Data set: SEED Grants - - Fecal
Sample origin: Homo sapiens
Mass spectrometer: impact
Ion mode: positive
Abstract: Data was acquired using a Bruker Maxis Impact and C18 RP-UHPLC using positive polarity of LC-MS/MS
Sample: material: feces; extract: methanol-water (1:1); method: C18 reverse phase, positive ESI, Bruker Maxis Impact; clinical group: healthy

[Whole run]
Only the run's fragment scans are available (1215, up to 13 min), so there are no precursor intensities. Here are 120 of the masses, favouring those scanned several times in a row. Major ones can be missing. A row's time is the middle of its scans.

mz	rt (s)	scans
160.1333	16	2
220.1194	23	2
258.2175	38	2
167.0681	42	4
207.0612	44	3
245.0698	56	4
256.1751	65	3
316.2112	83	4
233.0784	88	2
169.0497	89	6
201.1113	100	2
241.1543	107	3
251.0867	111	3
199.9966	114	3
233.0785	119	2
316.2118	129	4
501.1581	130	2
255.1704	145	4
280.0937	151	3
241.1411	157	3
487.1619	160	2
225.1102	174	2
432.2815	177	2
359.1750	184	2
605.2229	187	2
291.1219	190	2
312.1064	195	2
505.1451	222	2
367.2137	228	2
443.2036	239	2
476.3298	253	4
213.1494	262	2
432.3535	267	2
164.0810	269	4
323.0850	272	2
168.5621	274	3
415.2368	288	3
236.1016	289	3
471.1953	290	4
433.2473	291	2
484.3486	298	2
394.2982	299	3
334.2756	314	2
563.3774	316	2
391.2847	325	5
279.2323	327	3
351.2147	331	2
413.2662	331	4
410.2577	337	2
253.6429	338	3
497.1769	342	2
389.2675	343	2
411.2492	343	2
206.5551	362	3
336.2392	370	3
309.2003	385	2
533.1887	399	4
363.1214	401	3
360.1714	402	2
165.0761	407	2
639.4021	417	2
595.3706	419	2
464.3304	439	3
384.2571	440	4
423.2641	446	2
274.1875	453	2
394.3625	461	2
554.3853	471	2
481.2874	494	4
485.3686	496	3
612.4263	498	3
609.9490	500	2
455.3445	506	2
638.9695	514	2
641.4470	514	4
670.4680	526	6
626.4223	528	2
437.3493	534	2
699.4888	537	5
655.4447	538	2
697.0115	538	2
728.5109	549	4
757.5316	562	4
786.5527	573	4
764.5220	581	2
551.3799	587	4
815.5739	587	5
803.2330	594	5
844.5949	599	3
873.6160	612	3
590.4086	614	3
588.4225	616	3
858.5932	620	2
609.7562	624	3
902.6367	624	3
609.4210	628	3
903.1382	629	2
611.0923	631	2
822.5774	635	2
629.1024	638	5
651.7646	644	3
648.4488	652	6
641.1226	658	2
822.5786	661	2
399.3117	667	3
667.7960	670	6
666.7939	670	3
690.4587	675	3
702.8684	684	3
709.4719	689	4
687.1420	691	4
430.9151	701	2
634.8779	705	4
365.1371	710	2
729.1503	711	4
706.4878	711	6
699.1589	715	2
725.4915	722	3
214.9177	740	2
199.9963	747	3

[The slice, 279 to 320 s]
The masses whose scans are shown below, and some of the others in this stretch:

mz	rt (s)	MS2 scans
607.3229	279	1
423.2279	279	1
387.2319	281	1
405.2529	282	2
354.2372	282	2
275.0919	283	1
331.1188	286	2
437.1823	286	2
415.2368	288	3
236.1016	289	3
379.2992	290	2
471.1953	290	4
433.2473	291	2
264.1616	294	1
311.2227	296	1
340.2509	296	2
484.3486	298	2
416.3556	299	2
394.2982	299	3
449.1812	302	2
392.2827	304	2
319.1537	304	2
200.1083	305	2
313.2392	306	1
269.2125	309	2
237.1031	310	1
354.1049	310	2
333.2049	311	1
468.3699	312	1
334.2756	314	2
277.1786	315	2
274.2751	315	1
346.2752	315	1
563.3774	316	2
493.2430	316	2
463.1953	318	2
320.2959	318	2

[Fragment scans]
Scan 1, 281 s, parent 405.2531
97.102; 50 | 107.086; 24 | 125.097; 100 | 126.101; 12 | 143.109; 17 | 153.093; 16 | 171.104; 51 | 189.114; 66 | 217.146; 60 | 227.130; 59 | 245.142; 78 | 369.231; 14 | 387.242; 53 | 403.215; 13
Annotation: Losses from the precursor: H2O to 387.242, 2 H2O to 369.231. Assigned ions: 387.242 C20H35O7+, 369.231 C20H33O6+, 189.114 C9H17O4+, 125.097 C8H13O+, 107.086 C8H11+, 97.102 C7H13+. Best ion formula, uncertain: C20H37O8+.

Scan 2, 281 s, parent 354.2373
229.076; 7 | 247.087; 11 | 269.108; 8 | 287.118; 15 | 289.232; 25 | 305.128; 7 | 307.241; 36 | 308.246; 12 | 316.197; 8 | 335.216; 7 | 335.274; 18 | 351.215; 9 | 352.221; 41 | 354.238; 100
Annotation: No annotation.

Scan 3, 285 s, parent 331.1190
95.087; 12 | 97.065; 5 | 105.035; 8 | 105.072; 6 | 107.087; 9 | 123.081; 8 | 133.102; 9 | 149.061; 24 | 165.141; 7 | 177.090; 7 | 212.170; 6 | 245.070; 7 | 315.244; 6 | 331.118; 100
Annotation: Best ion formula, uncertain: C18H19O6+. A better scan would help confirm this.

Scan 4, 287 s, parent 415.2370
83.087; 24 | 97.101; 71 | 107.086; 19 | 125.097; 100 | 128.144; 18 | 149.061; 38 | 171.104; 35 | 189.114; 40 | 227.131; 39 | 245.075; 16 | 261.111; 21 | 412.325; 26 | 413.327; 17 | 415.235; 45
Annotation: Best ion formula, uncertain: C21H35O8+. A better scan would help confirm this. Estimated probability 0.88.

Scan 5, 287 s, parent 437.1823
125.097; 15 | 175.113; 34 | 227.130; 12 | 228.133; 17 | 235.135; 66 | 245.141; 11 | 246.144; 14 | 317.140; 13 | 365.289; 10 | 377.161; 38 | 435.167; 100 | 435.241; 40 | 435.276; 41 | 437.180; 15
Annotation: Losses from the precursor: C2H4O2 to 377.161. Best ion formula, uncertain: C20H30NaO9+. A better scan would help confirm this.

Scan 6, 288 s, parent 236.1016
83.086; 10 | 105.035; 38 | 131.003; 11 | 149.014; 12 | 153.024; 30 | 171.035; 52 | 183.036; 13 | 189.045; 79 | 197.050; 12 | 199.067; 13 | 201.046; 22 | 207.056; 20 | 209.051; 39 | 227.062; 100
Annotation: Fragments with one fitting formula: 83.086 C6H11+.

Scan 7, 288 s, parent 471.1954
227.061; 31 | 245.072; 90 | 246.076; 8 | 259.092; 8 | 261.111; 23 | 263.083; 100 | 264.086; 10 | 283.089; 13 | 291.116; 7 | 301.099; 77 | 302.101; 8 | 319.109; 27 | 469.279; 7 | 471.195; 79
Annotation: Candidate ion formulas, none certain: C25H31N2O5S+, score 0.24.

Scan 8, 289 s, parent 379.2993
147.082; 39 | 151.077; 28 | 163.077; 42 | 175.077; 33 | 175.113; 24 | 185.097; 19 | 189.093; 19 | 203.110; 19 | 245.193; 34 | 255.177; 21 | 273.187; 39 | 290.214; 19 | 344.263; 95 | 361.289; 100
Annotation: Losses from the precursor: H2O to 361.289, H2O + NH3 to 344.263. Best ion formula, uncertain: C22H39N2O3+. A better scan would help confirm this.

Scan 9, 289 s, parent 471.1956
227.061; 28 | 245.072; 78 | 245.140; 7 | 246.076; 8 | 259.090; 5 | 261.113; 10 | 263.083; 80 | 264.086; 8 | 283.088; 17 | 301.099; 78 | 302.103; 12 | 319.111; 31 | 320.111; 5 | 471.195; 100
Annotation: Candidate ion formulas, none certain: C25H31N2O5S+, score 0.29.

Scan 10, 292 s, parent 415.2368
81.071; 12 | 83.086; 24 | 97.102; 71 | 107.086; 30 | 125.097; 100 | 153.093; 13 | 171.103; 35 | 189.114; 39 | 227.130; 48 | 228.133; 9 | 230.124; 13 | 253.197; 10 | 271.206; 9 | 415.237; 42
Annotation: Assigned ions: 125.097 C8H13O+, 97.102 C7H13+. Best ion formula, uncertain: C21H35O8+. Estimated probability 0.67.

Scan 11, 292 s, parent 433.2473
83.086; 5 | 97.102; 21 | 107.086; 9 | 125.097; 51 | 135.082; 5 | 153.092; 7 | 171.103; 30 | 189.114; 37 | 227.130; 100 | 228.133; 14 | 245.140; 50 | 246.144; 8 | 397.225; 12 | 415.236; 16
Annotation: Likely magnesium adduct ion: MgC18H39N3O5S+. Estimated probability 0.54.

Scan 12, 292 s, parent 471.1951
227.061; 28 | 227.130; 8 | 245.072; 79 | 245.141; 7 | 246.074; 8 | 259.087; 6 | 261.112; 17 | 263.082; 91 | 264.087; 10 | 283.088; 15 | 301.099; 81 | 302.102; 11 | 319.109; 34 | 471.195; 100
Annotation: Candidate ion formulas, none certain: C25H31N2O5S+, score 0.21; C28H27N2O5+, score 0.09.

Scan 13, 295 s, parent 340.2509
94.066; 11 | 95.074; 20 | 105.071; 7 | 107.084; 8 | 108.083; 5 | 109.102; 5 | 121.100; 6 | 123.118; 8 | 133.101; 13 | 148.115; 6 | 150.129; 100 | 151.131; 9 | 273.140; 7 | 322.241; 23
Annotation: Losses from the precursor: H2O to 322.241. Assigned ions: 322.241 C19H32NO3+, 150.129 C10H16N+, 133.101 C10H13+, 94.066 C6H8N+. Ion C19H34NO4+, likely [M+H]+ of C19H33NO4; structure open. Estimated probability 0.86.

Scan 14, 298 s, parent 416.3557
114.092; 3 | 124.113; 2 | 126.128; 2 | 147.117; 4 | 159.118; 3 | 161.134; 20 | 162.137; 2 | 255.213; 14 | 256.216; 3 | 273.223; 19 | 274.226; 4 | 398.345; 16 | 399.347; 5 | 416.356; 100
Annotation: The precursor loses H2O (water) to 398.345. [M+H]+ of C27H45NO2. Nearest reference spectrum Tomatidine, CC1CCC2(NC1)OC1CC3C4CCC5CC(O)CCC5(C)C4CCC3(C)C1C2C; the fit is partial, so an isomer is as likely. Belongs to Steroids and steroid derivatives.

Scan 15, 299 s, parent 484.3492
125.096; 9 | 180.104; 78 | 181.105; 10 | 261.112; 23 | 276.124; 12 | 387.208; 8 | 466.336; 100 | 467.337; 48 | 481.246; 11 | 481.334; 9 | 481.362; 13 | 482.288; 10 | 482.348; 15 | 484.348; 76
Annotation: Losses from the precursor: H2O to 466.336. Candidate ion formulas, none certain: C27H50NO4S+, score 0.19.

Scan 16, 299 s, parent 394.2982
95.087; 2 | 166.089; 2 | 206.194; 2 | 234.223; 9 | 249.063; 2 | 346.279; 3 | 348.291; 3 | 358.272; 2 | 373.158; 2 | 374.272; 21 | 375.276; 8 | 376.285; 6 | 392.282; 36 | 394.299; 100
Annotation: Losses from the precursor: H2O to 376.285. Candidate ion formulas, none certain: C23H40NO4+, score 0.86. The first would be C23H39NO4 as [M+H]+. Assuming C23H40NO4+: assigned ions: 376.285 C23H38NO3+, 358.272 C23H36NO2+, 348.291 C22H38NO2+, 234.223 C16H28N+, 95.087 C7H11+.

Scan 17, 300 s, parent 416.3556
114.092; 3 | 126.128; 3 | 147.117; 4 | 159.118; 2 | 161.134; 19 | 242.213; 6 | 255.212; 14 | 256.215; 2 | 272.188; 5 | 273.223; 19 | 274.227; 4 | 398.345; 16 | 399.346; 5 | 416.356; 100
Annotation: Peaks explained: 273.223 C19H29O+, 161.134 C12H17+. [M+H]+ of C27H45NO2. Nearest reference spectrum Tomatidine, CC1CCC2(NC1)OC1CC3C4CCC5CC(O)CCC5(C)C4CCC3(C)C1C2C; the fit is partial, so an isomer is as likely. Belongs to Lipids and lipid-like molecules / Steroids and steroid derivatives.

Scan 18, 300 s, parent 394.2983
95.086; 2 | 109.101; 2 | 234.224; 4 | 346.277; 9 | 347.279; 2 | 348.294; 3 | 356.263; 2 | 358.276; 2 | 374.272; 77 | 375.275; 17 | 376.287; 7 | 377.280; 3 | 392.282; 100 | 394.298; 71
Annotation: Candidate ion formulas, none certain: C23H40NO4+, score 0.84. The first would be C23H39NO4 as [M+H]+. Assuming C23H40NO4+: assigned ions: 376.287 C23H38NO3+, 346.277 C22H36NO2+.

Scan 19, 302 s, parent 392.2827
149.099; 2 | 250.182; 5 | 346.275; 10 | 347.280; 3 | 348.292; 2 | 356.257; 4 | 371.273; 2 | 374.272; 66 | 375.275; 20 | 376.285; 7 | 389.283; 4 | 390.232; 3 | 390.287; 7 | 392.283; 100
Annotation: Fragment formulas: 374.272 C23H36NO3+, 356.257 C23H34NO2+, 346.275 C22H36NO2+, 250.182 C15H24NO2+. Ion formula C23H38NO4+; adduct and structure open. Estimated probability 0.98.

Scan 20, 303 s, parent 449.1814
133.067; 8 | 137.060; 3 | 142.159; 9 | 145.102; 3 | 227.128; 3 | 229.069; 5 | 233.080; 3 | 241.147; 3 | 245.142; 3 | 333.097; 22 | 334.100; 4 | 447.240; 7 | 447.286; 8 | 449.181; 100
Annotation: Best ion formula, uncertain: C24H25N4O5+. This ion alone may not settle the call. Estimated probability 0.57.

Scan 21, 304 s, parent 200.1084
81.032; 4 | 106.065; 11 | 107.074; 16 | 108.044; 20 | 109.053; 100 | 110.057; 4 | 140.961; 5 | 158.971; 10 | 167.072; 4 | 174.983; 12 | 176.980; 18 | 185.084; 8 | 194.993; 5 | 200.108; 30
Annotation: Assigned product ions: 108.044 C6H6NO+, 106.065 C7H8N+. Ion C13H14NO+, likely [M+H]+ of C13H13NO; structure open. Estimated probability 0.95. Class: Benzene and substituted derivatives.

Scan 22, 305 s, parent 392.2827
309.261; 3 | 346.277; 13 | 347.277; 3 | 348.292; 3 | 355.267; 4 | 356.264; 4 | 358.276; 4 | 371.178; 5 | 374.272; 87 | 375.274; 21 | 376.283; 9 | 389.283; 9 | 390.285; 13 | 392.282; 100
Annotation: Peaks explained: 374.272 C23H36NO3+, 346.277 C22H36NO2+. Ion formula C23H38NO4+; adduct and structure open. Estimated probability 0.98.

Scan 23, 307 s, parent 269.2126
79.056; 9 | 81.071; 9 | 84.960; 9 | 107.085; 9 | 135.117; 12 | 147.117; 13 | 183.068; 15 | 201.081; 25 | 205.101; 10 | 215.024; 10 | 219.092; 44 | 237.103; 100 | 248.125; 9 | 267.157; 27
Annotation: Fragments with one fitting formula: 135.117 C10H15+, 81.071 C6H9+, 79.056 C6H7+.

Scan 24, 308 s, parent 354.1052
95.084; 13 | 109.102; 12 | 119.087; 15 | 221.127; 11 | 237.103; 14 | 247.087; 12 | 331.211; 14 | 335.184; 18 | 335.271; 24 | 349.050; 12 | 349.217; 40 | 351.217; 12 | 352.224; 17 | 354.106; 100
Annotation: Fragments with one fitting formula: 109.102 C8H13+.

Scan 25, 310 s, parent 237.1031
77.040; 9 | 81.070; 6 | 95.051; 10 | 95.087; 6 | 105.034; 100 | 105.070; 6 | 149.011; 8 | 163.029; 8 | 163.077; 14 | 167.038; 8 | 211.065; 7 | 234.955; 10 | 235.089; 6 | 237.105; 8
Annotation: Fragments: 105.034 C7H5O+, 95.051 C6H7O+, 77.040 C6H5+. Ion C15H13N2O+, likely [M+H]+ of C15H12N2O; structure open. Estimated probability 0.83.

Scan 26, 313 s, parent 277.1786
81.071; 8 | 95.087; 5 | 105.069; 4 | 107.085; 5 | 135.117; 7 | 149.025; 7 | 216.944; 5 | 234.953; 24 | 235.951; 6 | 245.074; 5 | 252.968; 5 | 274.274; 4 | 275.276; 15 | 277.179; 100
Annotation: Fragments with one fitting formula: 95.087 C7H11+, 81.071 C6H9+.

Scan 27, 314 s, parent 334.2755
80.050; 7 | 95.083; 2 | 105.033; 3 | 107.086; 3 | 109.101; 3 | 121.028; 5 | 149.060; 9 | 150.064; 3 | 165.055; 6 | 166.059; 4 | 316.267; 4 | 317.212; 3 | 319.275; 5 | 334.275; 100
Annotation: Peaks explained: 149.060 C9H9O2+, 121.028 C7H5O2+, 105.033 C7H5O+, 80.050 C5H6N+. Ion formula C21H36NO2+; adduct and structure open. Estimated probability 1.00.
Possible structures for C21H36NO2 [M]+ (probability):
- 16-pyridin-1-ium-1-ylhexadecanoic acid, O=C(O)CCCCCCCCCCCCCCC[n+]1ccccc1, p=0.23
- none of these, p=0.77

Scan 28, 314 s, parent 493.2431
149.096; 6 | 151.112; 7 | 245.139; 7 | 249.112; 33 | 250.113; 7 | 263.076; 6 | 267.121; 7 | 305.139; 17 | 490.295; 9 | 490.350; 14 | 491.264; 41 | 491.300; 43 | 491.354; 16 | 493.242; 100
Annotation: Best ion formula, uncertain: C24H38NaO9+. This ion alone may not settle the call.

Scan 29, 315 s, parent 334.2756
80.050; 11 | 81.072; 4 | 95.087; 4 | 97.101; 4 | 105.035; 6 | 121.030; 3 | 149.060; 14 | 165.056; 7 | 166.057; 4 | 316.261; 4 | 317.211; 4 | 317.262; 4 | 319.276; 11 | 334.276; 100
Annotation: Ion formula C21H36NO2+; adduct and structure open. Estimated probability 1.00.
Possible structures for C21H36NO2 [M]+ (probability):
- 16-pyridin-1-ium-1-ylhexadecanoic acid, O=C(O)CCCCCCCCCCCCCCC[n+]1ccccc1, p=0.23
- none of these, p=0.77

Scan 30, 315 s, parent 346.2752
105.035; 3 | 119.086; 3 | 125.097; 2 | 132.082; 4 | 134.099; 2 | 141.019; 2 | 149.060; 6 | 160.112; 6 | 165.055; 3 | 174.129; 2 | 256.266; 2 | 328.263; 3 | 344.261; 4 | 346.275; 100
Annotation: Best ion formula, uncertain: C22H36NO2+. Estimated probability 0.81.
Possible structures for C22H35NO2 [M+H]+ (probability):
- COC1CC2(C)C(C#N)CCC2C2CCC3C(C)C(O)CCC3(C)C12, p=0.13
- COC1CC2(C)C(C#N)CCC2C2CCC3CC(O)C(C)CC3(C)C12, p=0.09
- Dihydroatisine, C=C1C2CCC3(CCC4C5(C)CCCC4(CN(CCO)C5)C3C2)C1O, p=0.05
- none of these, p=0.73

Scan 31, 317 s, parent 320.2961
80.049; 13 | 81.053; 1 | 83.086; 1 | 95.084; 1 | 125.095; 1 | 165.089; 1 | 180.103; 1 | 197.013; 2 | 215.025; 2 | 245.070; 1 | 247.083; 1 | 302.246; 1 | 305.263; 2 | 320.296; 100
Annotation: Ion C21H38NO+, likely [M]+ of C21H38NO; structure open. Estimated probability 0.79. Class: Pyridines and derivatives. A better scan would help confirm this.
Possible structures for C21H38NO [M]+ (probability):
- 16-pyridin-1-ium-1-ylhexadecan-1-ol, OCCCCCCCCCCCCCCCC[n+]1ccccc1, p=0.15
- none of these, p=0.85

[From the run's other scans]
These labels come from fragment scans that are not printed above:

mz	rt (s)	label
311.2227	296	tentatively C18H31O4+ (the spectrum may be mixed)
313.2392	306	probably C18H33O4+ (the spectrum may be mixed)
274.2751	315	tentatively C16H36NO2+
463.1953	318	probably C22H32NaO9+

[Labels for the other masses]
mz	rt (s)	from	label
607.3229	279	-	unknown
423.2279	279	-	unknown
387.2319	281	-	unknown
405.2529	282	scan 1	tentatively C20H37O8+
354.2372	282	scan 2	unknown
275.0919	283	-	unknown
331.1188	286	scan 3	tentatively C18H19O6+
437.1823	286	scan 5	tentatively C20H30NaO9+
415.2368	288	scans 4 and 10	tentatively C21H35O8+
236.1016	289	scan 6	unknown
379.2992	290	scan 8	tentatively C22H39N2O3+
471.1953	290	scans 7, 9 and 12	unknown
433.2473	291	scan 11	probably a magnesium adduct ion
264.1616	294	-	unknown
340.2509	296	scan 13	probably C19H33NO4 [M+H]+
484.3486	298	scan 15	unknown
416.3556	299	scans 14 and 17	tentatively Tomatidine or an isomer, C27H45NO2 [M+H]+
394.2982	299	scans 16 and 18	unknown
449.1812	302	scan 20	tentatively C24H25N4O5+
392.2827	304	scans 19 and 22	C23H38NO4+
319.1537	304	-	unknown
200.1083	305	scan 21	probably C13H13NO [M+H]+
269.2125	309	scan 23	unknown
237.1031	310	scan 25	probably C15H12N2O [M+H]+
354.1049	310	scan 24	unknown
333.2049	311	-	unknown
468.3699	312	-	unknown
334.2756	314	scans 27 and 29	C21H36NO2+
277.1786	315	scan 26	unknown
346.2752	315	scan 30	tentatively C22H36NO2+
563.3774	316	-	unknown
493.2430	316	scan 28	tentatively C24H38NaO9+
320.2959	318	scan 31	probably C21H38NO [M]+